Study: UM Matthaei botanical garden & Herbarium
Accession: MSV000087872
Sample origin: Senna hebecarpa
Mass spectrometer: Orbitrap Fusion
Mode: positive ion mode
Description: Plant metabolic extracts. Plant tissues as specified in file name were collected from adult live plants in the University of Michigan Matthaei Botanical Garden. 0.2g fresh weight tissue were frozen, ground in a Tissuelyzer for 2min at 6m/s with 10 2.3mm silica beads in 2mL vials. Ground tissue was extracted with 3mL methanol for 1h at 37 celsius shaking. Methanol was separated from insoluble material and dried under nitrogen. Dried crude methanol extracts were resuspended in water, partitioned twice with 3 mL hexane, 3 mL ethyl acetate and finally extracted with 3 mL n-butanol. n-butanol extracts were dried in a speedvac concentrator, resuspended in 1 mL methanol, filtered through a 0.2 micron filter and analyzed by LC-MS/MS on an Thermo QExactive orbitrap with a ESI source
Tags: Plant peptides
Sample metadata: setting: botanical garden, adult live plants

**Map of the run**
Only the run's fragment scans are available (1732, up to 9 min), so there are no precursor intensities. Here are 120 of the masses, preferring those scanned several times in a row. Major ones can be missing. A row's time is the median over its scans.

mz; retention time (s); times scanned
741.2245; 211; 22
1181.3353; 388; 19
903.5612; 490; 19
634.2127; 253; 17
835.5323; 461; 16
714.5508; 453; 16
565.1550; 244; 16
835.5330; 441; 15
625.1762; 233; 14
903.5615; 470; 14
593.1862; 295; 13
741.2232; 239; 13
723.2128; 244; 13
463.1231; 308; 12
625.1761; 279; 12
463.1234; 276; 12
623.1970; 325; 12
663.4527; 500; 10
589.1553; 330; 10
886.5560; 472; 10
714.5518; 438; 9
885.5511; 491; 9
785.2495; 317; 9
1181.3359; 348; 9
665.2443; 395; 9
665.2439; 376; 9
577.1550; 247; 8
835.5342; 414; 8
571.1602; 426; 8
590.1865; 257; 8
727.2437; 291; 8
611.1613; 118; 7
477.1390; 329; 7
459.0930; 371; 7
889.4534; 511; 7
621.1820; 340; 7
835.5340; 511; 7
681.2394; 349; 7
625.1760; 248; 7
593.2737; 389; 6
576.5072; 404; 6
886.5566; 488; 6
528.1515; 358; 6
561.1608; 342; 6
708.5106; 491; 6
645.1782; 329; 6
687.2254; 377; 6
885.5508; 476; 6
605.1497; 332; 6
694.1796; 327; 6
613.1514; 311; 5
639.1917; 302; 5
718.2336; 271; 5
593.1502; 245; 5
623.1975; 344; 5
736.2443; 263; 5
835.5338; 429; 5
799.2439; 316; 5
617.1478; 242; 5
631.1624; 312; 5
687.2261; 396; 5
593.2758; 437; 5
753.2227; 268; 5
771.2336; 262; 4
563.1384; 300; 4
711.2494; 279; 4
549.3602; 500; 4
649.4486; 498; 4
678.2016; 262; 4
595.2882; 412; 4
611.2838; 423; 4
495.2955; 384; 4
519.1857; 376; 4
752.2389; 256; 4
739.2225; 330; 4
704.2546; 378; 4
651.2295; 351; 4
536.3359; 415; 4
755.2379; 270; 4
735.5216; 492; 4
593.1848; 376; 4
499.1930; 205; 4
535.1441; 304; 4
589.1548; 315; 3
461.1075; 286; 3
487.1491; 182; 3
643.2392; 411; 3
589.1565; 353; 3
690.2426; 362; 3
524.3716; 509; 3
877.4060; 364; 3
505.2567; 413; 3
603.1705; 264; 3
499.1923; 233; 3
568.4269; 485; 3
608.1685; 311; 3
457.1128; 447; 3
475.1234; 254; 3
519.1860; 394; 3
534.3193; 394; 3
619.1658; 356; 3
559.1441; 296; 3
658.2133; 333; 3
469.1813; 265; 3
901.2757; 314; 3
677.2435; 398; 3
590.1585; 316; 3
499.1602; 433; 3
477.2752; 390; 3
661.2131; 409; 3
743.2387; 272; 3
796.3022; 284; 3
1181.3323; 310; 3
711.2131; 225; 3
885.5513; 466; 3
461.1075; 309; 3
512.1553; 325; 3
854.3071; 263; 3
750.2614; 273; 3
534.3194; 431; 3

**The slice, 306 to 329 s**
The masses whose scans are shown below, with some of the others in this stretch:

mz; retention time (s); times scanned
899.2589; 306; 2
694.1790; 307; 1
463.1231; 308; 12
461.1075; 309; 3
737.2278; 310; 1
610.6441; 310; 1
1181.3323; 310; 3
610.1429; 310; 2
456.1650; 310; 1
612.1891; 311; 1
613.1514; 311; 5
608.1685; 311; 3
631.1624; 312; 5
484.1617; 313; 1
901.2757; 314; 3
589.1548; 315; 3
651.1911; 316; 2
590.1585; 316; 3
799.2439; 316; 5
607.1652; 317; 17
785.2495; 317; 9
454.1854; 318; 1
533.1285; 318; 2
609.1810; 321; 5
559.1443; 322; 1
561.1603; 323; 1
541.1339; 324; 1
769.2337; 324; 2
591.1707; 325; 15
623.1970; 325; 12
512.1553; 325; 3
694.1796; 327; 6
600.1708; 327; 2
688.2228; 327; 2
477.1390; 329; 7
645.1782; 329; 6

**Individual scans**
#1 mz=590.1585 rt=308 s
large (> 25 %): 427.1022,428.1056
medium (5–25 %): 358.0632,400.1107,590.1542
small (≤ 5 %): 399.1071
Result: Composition C28H29O14+; not identified further. What was isolated is the M+1 isotope of that ion.

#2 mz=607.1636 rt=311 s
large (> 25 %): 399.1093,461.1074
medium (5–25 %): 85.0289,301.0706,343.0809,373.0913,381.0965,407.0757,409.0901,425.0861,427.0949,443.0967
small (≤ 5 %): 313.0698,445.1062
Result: Ion C28H31O15+, likely [M+H]+ of C28H30O15; structure open.
Peak formulas, by exact mass: m/z 461.1074 C22H21O11+ | m/z 443.0967 C22H19O10+ | m/z 425.0861 C22H17O9+ | m/z 409.0901 C22H17O8+ | m/z 399.1093 C21H19O8+ | m/z 381.0965 C21H17O7+ | m/z 373.0913 C19H17O8+ | m/z 343.0809 C18H15O7+ | m/z 313.0698 C17H13O6+ | m/z 301.0706 C16H13O6+ | m/z 85.0289 C4H5O2+

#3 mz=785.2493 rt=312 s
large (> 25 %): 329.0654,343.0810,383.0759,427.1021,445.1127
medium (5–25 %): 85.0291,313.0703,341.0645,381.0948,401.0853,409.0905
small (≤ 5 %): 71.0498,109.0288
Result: Ion C35H45O20+, likely [M+H]+ of C35H44O20; structure open.
Peak formulas, by exact mass: m/z 445.1127 C22H21O10+ | m/z 427.1021 C22H19O9+ | m/z 409.0905 C22H17O8+ | m/z 401.0853 C20H17O9+ | m/z 383.0759 C20H15O8+ | m/z 343.0810 C18H15O7+ | m/z 341.0645 C18H13O7+ | m/z 329.0654 C17H13O7+ | m/z 313.0703 C17H13O6+ | m/z 109.0288 C6H5O2+ | m/z 85.0291 C4H5O2+ | m/z 71.0498 C4H7O+

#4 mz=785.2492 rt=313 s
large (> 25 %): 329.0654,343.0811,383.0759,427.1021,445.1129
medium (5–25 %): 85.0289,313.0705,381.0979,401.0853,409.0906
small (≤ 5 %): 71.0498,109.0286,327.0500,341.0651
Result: Ion C35H45O20+, likely [M+H]+ of C35H44O20; structure open. Likely class: Flavonoids.
Peak formulas, by exact mass: m/z 445.1129 C22H21O10+ | m/z 427.1021 C22H19O9+ | m/z 409.0906 C22H17O8+ | m/z 401.0853 C20H17O9+ | m/z 383.0759 C20H15O8+ | m/z 381.0979 C21H17O7+ | m/z 343.0811 C18H15O7+ | m/z 341.0651 C18H13O7+ | m/z 329.0654 C17H13O7+ | m/z 327.0500 C17H11O7+ | m/z 313.0705 C17H13O6+ | m/z 109.0286 C6H5O2+ | m/z 85.0289 C4H5O2+ | m/z 71.0498 C4H7O+

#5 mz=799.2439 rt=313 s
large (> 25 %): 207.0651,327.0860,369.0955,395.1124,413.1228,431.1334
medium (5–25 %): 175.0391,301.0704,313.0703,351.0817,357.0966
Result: Ion C39H43O18+, likely [M+H]+ of C39H42O18; structure open.
Peak formulas, by exact mass: m/z 431.1334 C22H23O9+ | m/z 413.1228 C22H21O8+ | m/z 395.1124 C22H19O7+ | m/z 369.0955 C20H17O7+ | m/z 357.0966 C19H17O7+ | m/z 327.0860 C18H15O6+ | m/z 313.0703 C17H13O6+ | m/z 301.0704 C16H13O6+ | m/z 207.0651 C11H11O4+ | m/z 175.0391 C10H7O3+
Ranked candidates for C39H42O18 [M+H]+: COc1cc(-c2cc(=O)c3c(O)c(C4CC(O)C(O)C(C)O4)c(OC4OC(COC(=O)C=Cc5cc(OC)c(O)c(OC)c5)C(O)C(O)C4O)cc3o2)ccc1O (in silico) 0.12 | none of these 0.88

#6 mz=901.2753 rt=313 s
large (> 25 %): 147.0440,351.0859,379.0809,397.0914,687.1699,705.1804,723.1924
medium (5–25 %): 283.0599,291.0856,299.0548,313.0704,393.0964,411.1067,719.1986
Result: Ion C43H49O21+, likely [M+H]+ of C43H48O21; structure open.
Peak formulas, by exact mass: m/z 723.1924 C36H35O16+ | m/z 719.1986 C37H35O15+ | m/z 705.1804 C36H33O15+ | m/z 411.1067 C22H19O8+ | m/z 397.0914 C21H17O8+ | m/z 393.0964 C22H17O7+ | m/z 379.0809 C21H15O7+ | m/z 351.0859 C20H15O6+ | m/z 313.0704 C17H13O6+ | m/z 299.0548 C16H11O6+ | m/z 291.0856 C15H15O6+ | m/z 283.0599 C16H11O5+ | m/z 147.0440 C9H7O2+

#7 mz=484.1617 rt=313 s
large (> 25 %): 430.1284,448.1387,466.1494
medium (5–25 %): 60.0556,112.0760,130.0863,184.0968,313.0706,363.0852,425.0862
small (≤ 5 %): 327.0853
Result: By mass alone: 130.0863 C6H12NO2+, 112.0760 C6H10NO+. Formula: undetermined. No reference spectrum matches.

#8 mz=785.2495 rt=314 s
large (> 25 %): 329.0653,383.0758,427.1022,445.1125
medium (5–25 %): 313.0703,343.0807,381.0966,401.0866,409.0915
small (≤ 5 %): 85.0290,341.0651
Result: Ion C35H45O20+, likely [M+H]+ of C35H44O20; structure open.
Peak formulas, by exact mass: m/z 445.1125 C22H21O10+ | m/z 427.1022 C22H19O9+ | m/z 409.0915 C22H17O8+ | m/z 401.0866 C20H17O9+ | m/z 383.0758 C20H15O8+ | m/z 381.0966 C21H17O7+ | m/z 343.0807 C18H15O7+ | m/z 341.0651 C18H13O7+ | m/z 329.0653 C17H13O7+ | m/z 313.0703 C17H13O6+ | m/z 85.0290 C4H5O2+

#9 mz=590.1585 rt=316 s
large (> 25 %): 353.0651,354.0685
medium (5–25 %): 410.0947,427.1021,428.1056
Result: Composition C28H29O14+; not identified further. What was isolated is the M+1 isotope of that ion.

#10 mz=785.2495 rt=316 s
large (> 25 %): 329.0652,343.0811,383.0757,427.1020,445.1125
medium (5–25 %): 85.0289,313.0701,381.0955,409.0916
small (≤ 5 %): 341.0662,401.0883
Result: Ion C35H45O20+, likely [M+H]+ of C35H44O20; structure open.
Peak formulas, by exact mass: m/z 445.1125 C22H21O10+ | m/z 427.1020 C22H19O9+ | m/z 409.0916 C22H17O8+ | m/z 401.0883 C20H17O9+ | m/z 383.0757 C20H15O8+ | m/z 381.0955 C21H17O7+ | m/z 343.0811 C18H15O7+ | m/z 341.0662 C18H13O7+ | m/z 329.0652 C17H13O7+ | m/z 313.0701 C17H13O6+ | m/z 85.0289 C4H5O2+

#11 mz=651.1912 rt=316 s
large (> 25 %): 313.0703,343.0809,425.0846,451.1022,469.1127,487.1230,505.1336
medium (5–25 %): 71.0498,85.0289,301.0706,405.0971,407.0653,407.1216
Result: Ion C30H35O16+, likely [M+H]+ of C30H34O16; structure open. Likely class: Flavonoids.
Peak formulas, by exact mass: m/z 505.1336 C24H25O12+ | m/z 487.1230 C24H23O11+ | m/z 469.1127 C24H21O10+ | m/z 407.0653 C11H19O16+ | m/z 343.0809 C18H15O7+ | m/z 313.0703 C17H13O6+ | m/z 301.0706 C16H13O6+ | m/z 85.0289 C4H5O2+ | m/z 71.0498 C4H7O+

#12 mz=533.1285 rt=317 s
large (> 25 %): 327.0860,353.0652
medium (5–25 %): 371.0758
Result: Composition C25H25O13+; not identified further.
Peak formulas, by exact mass: m/z 371.0758 C19H15O8+ | m/z 353.0652 C19H13O7+ | m/z 327.0860 C18H15O6+

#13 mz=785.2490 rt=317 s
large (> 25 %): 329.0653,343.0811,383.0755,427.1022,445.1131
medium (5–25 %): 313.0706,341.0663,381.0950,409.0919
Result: Ion C35H45O20+, likely [M+H]+ of C35H44O20; structure open.
Peak formulas, by exact mass: m/z 445.1131 C22H21O10+ | m/z 427.1022 C22H19O9+ | m/z 409.0919 C22H17O8+ | m/z 383.0755 C20H15O8+ | m/z 343.0811 C18H15O7+ | m/z 341.0663 C18H13O7+ | m/z 329.0653 C17H13O7+ | m/z 313.0706 C17H13O6+

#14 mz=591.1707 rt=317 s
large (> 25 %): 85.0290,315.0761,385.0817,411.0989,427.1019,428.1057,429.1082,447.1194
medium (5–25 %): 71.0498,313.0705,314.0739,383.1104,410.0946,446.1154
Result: Composition C28H31O14+; not identified further. A better scan would help confirm this. Much of the strong signal is not assigned to this ion.

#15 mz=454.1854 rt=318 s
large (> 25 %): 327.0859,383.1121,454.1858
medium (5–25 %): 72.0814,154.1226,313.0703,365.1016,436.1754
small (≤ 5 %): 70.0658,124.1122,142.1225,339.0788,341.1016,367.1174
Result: Level 4: C25H27NO7 | [M+H]+.
Peak formulas, by exact mass: m/z 454.1858 precursor | m/z 436.1754 C25H26NO6+ (H2O lost) | m/z 383.1121 C21H19O7+ (C4H9N lost) | m/z 367.1174 C21H19O6+ (C4H9NO lost) | m/z 365.1016 C21H17O6+ (C4H11NO lost) | m/z 341.1016 C19H17O6+ | m/z 327.0859 C18H15O6+ | m/z 313.0703 C17H13O6+ | m/z 154.1226 C9H16NO+ | m/z 142.1225 C8H16NO+ | m/z 124.1122 C8H14N+ | m/z 72.0814 C4H10N+ | m/z 70.0658 C4H8N+

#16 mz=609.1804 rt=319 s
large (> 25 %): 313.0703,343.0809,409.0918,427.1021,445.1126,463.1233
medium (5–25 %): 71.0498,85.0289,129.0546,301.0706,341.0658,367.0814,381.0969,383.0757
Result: Tentatively COc1cc2oc(-c3ccc(O)c(O)c3)cc(=O)c2c(O)c1C1OC(CO)C(O)C(O)C1OC1OC(C)C(O)C(O)C1O or a related isomer (C28H32O15, [M+H]+).
Peak formulas, by exact mass: m/z 463.1233 C22H23O11+ | m/z 445.1126 C22H21O10+ | m/z 427.1021 C22H19O9+ | m/z 383.0757 C20H15O8+ | m/z 381.0969 C21H17O7+ | m/z 367.0814 C20H15O7+ | m/z 343.0809 C18H15O7+ | m/z 341.0658 C18H13O7+ | m/z 313.0703 C17H13O6+ | m/z 301.0706 C16H13O6+ | m/z 129.0546 C6H9O3+ | m/z 85.0289 C4H5O2+ | m/z 71.0498 C4H7O+

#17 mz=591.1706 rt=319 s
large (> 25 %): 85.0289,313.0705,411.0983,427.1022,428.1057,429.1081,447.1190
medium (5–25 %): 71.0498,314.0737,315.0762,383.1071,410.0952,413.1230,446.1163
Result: Composition C28H31O14+; not identified further. A better scan would help confirm this. Much of the strong signal is not assigned to this ion.

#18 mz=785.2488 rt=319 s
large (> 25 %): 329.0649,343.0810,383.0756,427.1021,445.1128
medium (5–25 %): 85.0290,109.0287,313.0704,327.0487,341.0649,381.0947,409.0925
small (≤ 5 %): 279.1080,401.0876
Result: Ion C35H45O20+, likely [M+H]+ of C35H44O20; structure open. Likely class: Flavonoids.
Peak formulas, by exact mass: m/z 445.1128 C22H21O10+ | m/z 427.1021 C22H19O9+ | m/z 409.0925 C22H17O8+ | m/z 401.0876 C20H17O9+ | m/z 383.0756 C20H15O8+ | m/z 343.0810 C18H15O7+ | m/z 341.0649 C18H13O7+ | m/z 329.0649 C17H13O7+ | m/z 327.0487 C17H11O7+ | m/z 313.0704 C17H13O6+ | m/z 279.1080 C11H19O8+ | m/z 109.0287 C6H5O2+ | m/z 85.0290 C4H5O2+

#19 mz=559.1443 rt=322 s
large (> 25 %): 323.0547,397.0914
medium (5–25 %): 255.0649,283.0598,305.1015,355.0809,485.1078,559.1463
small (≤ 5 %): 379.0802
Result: Composition C27H27O13+; not identified further.
Peak formulas, by exact mass: m/z 559.1463 precursor | m/z 485.1078 C24H21O11+ (C3H6O2 lost) | m/z 397.0914 C21H17O8+ | m/z 379.0802 C21H15O7+ | m/z 355.0809 C19H15O7+ | m/z 323.0547 C18H11O6+ | m/z 305.1015 C16H17O6+ | m/z 283.0598 C16H11O5+ | m/z 255.0649 C15H11O4+

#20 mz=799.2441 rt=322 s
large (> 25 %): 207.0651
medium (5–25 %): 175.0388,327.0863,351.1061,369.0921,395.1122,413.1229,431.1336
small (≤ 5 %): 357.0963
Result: Ion C39H43O18+, likely [M+H]+ of C39H42O18; structure open.
Peak formulas, by exact mass: m/z 431.1336 C22H23O9+ | m/z 413.1229 C22H21O8+ | m/z 395.1122 C22H19O7+ | m/z 357.0963 C19H17O7+ | m/z 351.1061 C17H19O8+ | m/z 327.0863 C18H15O6+ | m/z 207.0651 C11H11O4+ | m/z 175.0388 C10H7O3+
Ranked candidates for C39H42O18 [M+H]+: COc1cc(-c2cc(=O)c3c(O)c(C4CC(O)C(O)C(C)O4)c(OC4OC(COC(=O)C=Cc5cc(OC)c(O)c(OC)c5)C(O)C(O)C4O)cc3o2)ccc1O (in silico) 0.12 | none of these 0.88

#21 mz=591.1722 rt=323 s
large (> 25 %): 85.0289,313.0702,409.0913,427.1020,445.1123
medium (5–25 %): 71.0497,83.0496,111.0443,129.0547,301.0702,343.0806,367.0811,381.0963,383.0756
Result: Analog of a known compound (CC1OC(c2c(O)cc3oc(-c4ccc(O)cc4)cc(=O)c3c2O)C(OC2OC(C)C(O)C(O)C2O)C(O)C1=O); mass difference +30.0106, +CH2O. (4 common, 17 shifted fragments) So [M+H]+ of C28H30O14. The link is tentative.
Peak formulas, by exact mass: m/z 445.1123 C22H21O10+ | m/z 427.1020 C22H19O9+ | m/z 409.0913 C22H17O8+ | m/z 383.0756 C20H15O8+ | m/z 381.0963 C21H17O7+ | m/z 343.0806 C18H15O7+ | m/z 313.0702 C17H13O6+ | m/z 301.0702 C16H13O6+ | m/z 129.0547 C6H9O3+ | m/z 85.0289 C4H5O2+ | m/z 71.0497 C4H7O+

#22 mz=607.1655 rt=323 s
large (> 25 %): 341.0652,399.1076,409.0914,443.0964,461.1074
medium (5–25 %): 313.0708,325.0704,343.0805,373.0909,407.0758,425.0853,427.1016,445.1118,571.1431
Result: Ion C28H31O15+, likely [M+H]+ of C28H30O15; structure open.
Peak formulas, by exact mass: m/z 571.1431 C28H27O13+ (2 H2O lost) | m/z 461.1074 C22H21O11+ | m/z 445.1118 C22H21O10+ | m/z 443.0964 C22H19O10+ | m/z 427.1016 C22H19O9+ | m/z 425.0853 C22H17O9+ | m/z 409.0914 C22H17O8+ | m/z 399.1076 C21H19O8+ | m/z 373.0909 C19H17O8+ | m/z 343.0805 C18H15O7+ | m/z 341.0652 C18H13O7+ | m/z 325.0704 C18H13O6+ | m/z 313.0708 C17H13O6+

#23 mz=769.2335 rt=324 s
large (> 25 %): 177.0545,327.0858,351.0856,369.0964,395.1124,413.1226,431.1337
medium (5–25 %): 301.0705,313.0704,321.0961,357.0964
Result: Ion C38H41O17+, likely [M+H]+ of C38H40O17; structure open.
Peak formulas, by exact mass: m/z 431.1337 C22H23O9+ | m/z 413.1226 C22H21O8+ | m/z 395.1124 C22H19O7+ | m/z 369.0964 C20H17O7+ | m/z 357.0964 C19H17O7+ | m/z 351.0856 C20H15O6+ | m/z 327.0858 C18H15O6+ | m/z 321.0961 C16H17O7+ | m/z 313.0704 C17H13O6+ | m/z 301.0705 C16H13O6+ | m/z 177.0545 C10H9O3+

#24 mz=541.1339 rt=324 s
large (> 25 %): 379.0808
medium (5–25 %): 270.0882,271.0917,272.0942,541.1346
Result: Ion formula probably C27H25O12+. This ion alone may not settle the call.
Peak formulas, by exact mass: m/z 541.1346 precursor | m/z 379.0808 C21H15O7+ | m/z 270.0882 C16H14O4+•

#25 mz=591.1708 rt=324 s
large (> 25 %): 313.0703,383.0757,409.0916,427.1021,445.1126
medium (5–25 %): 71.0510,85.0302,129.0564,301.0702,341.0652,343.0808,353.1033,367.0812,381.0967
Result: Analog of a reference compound (CC1OC(c2c(O)cc3oc(-c4ccc(O)cc4)cc(=O)c3c2O)C(OC2OC(C)C(O)C(O)C2O)C(O)C1=O); mass difference +30.0106, +CH2O. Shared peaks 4, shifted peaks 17. Formula C28H30O14, [M+H]+. The scaffold is a hypothesis.
Peak formulas, by exact mass: m/z 445.1126 C22H21O10+ | m/z 427.1021 C22H19O9+ | m/z 409.0916 C22H17O8+ | m/z 383.0757 C20H15O8+ | m/z 381.0967 C21H17O7+ | m/z 353.1033 C20H17O6+ | m/z 343.0808 C18H15O7+ | m/z 341.0652 C18H13O7+ | m/z 313.0703 C17H13O6+ | m/z 301.0702 C16H13O6+

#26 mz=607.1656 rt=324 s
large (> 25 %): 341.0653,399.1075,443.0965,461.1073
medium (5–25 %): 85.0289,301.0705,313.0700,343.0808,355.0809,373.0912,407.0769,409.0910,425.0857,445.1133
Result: Ion C28H31O15+, likely [M+H]+ of C28H30O15; structure open.
Peak formulas, by exact mass: m/z 461.1073 C22H21O11+ | m/z 445.1133 C22H21O10+ | m/z 443.0965 C22H19O10+ | m/z 425.0857 C22H17O9+ | m/z 409.0910 C22H17O8+ | m/z 399.1075 C21H19O8+ | m/z 373.0912 C19H17O8+ | m/z 355.0809 C19H15O7+ | m/z 343.0808 C18H15O7+ | m/z 341.0653 C18H13O7+ | m/z 313.0700 C17H13O6+ | m/z 301.0705 C16H13O6+ | m/z 85.0289 C4H5O2+

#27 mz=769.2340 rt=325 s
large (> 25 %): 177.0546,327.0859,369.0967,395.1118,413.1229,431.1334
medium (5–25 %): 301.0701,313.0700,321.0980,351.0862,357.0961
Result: Ion C38H41O17+, likely [M+H]+ of C38H40O17; structure open. Likely class: Flavonoids.
Peak formulas, by exact mass: m/z 431.1334 C22H23O9+ | m/z 413.1229 C22H21O8+ | m/z 395.1118 C22H19O7+ | m/z 369.0967 C20H17O7+ | m/z 357.0961 C19H17O7+ | m/z 351.0862 C20H15O6+ | m/z 327.0859 C18H15O6+ | m/z 321.0980 C16H17O7+ | m/z 313.0700 C17H13O6+ | m/z 301.0701 C16H13O6+ | m/z 177.0546 C10H9O3+

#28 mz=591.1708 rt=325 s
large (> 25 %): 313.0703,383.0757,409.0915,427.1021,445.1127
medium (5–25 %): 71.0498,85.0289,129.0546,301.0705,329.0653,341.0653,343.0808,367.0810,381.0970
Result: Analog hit: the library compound | CC1OC(c2c(O)cc3oc(-c4ccc(O)cc4)cc(=O)c3c2O)C(OC2OC(C)C(O)C(O)C2O)C(O)C1=O | [M+H]+ | delta +30.0106 | +CH2O. 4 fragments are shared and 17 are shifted. That gives C28H30O14 ([M+H]+). The formula is firmer than the structure.
Peak formulas, by exact mass: m/z 445.1127 C22H21O10+ | m/z 427.1021 C22H19O9+ | m/z 409.0915 C22H17O8+ | m/z 383.0757 C20H15O8+ | m/z 381.0970 C21H17O7+ | m/z 343.0808 C18H15O7+ | m/z 341.0653 C18H13O7+ | m/z 329.0653 C17H13O7+ | m/z 313.0703 C17H13O6+ | m/z 301.0705 C16H13O6+ | m/z 129.0546 C6H9O3+ | m/z 85.0289 C4H5O2+ | m/z 71.0498 C4H7O+

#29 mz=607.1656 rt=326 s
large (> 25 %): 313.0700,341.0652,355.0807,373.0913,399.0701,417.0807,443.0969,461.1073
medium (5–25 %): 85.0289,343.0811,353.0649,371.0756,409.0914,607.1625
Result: Ion C28H31O15+, likely [M+H]+ of C28H30O15; structure open.
Peak formulas, by exact mass: m/z 607.1625 precursor | m/z 461.1073 C22H21O11+ | m/z 443.0969 C22H19O10+ | m/z 417.0807 C20H17O10+ | m/z 409.0914 C22H17O8+ | m/z 399.0701 C20H15O9+ | m/z 373.0913 C19H17O8+ | m/z 371.0756 C19H15O8+ | m/z 355.0807 C19H15O7+ | m/z 353.0649 C19H13O7+ | m/z 343.0811 C18H15O7+ | m/z 341.0652 C18H13O7+ | m/z 313.0700 C17H13O6+ | m/z 85.0289 C4H5O2+

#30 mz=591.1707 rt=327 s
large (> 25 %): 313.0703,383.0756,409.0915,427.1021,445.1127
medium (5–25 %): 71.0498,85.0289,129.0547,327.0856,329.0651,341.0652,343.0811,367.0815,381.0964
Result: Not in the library, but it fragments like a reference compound (CC1OC(c2c(O)cc3oc(-c4ccc(O)cc4)cc(=O)c3c2O)C(OC2OC(C)C(O)C(O)C2O)C(O)C1=O) offset by +30.0106 = +CH2O. (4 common, 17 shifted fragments) Ion C28H31O14+, neutral C28H30O14. The scaffold is a hypothesis.
Peak formulas, by exact mass: m/z 445.1127 C22H21O10+ | m/z 427.1021 C22H19O9+ | m/z 409.0915 C22H17O8+ | m/z 383.0756 C20H15O8+ | m/z 381.0964 C21H17O7+ | m/z 343.0811 C18H15O7+ | m/z 341.0652 C18H13O7+ | m/z 329.0651 C17H13O7+ | m/z 327.0856 C18H15O6+ | m/z 313.0703 C17H13O6+ | m/z 129.0547 C6H9O3+ | m/z 85.0289 C4H5O2+ | m/z 71.0498 C4H7O+

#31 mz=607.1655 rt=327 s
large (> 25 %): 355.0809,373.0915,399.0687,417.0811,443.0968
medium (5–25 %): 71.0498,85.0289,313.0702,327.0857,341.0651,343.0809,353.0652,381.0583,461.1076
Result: Ion C28H31O15+, likely [M+H]+ of C28H30O15; structure open.
Peak formulas, by exact mass: m/z 461.1076 C22H21O11+ | m/z 443.0968 C22H19O10+ | m/z 417.0811 C20H17O10+ | m/z 373.0915 C19H17O8+ | m/z 355.0809 C19H15O7+ | m/z 353.0652 C19H13O7+ | m/z 343.0809 C18H15O7+ | m/z 341.0651 C18H13O7+ | m/z 327.0857 C18H15O6+ | m/z 313.0702 C17H13O6+ | m/z 85.0289 C4H5O2+ | m/z 71.0498 C4H7O+

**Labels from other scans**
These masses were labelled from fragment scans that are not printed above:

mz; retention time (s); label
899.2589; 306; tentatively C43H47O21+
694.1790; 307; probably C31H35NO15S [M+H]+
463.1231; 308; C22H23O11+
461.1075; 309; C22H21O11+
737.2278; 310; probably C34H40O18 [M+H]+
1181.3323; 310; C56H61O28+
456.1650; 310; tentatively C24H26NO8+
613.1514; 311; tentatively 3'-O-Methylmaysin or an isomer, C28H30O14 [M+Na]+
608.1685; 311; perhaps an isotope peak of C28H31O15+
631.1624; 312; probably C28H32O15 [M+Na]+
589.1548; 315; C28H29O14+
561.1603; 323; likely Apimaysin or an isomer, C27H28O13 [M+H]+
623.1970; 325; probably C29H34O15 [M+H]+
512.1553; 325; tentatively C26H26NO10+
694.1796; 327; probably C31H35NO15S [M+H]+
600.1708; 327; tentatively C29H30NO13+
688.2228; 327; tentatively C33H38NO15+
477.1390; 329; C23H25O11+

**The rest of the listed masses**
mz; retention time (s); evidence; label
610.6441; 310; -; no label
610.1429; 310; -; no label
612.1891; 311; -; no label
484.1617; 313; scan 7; no label
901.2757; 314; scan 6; probably C43H48O21 [M+H]+
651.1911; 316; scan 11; probably C30H34O16 [M+H]+
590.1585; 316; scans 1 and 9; perhaps an isotope peak of C28H29O14+
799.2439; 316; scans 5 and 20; probably C39H42O18 [M+H]+
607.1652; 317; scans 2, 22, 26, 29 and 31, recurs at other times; probably C28H30O15 [M+H]+ (perhaps background, or a peak's tail)
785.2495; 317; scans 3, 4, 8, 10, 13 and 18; probably C35H44O20 [M+H]+
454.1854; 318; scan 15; probably C25H27NO7 [M+H]+
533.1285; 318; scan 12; C25H25O13+
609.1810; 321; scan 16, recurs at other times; tentatively COc1cc2oc(-c3ccc(O)c(O)c3)cc(=O)c2c(O)c1C1OC(CO)C(O)C(O)C1OC1OC(C)C(O)C(O)C1O or an isomer, C28H32O15 [M+H]+ (perhaps background, or a peak's tail)
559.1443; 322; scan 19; C27H27O13+
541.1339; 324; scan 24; tentatively C27H25O12+
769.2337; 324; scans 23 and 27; probably C38H40O17 [M+H]+
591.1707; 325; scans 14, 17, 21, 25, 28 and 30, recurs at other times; probably C28H30O14 [M+H]+ (perhaps background, or a peak's tail)
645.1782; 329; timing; probably [M+Na]+ of the molecule that gives 623.1970 (C29H34O15)

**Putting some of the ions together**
- At 325 s, 2 masses probably come from one molecule, C29H34O15: 623.1970 [M+H]+ and 645.1782 [M+Na]+.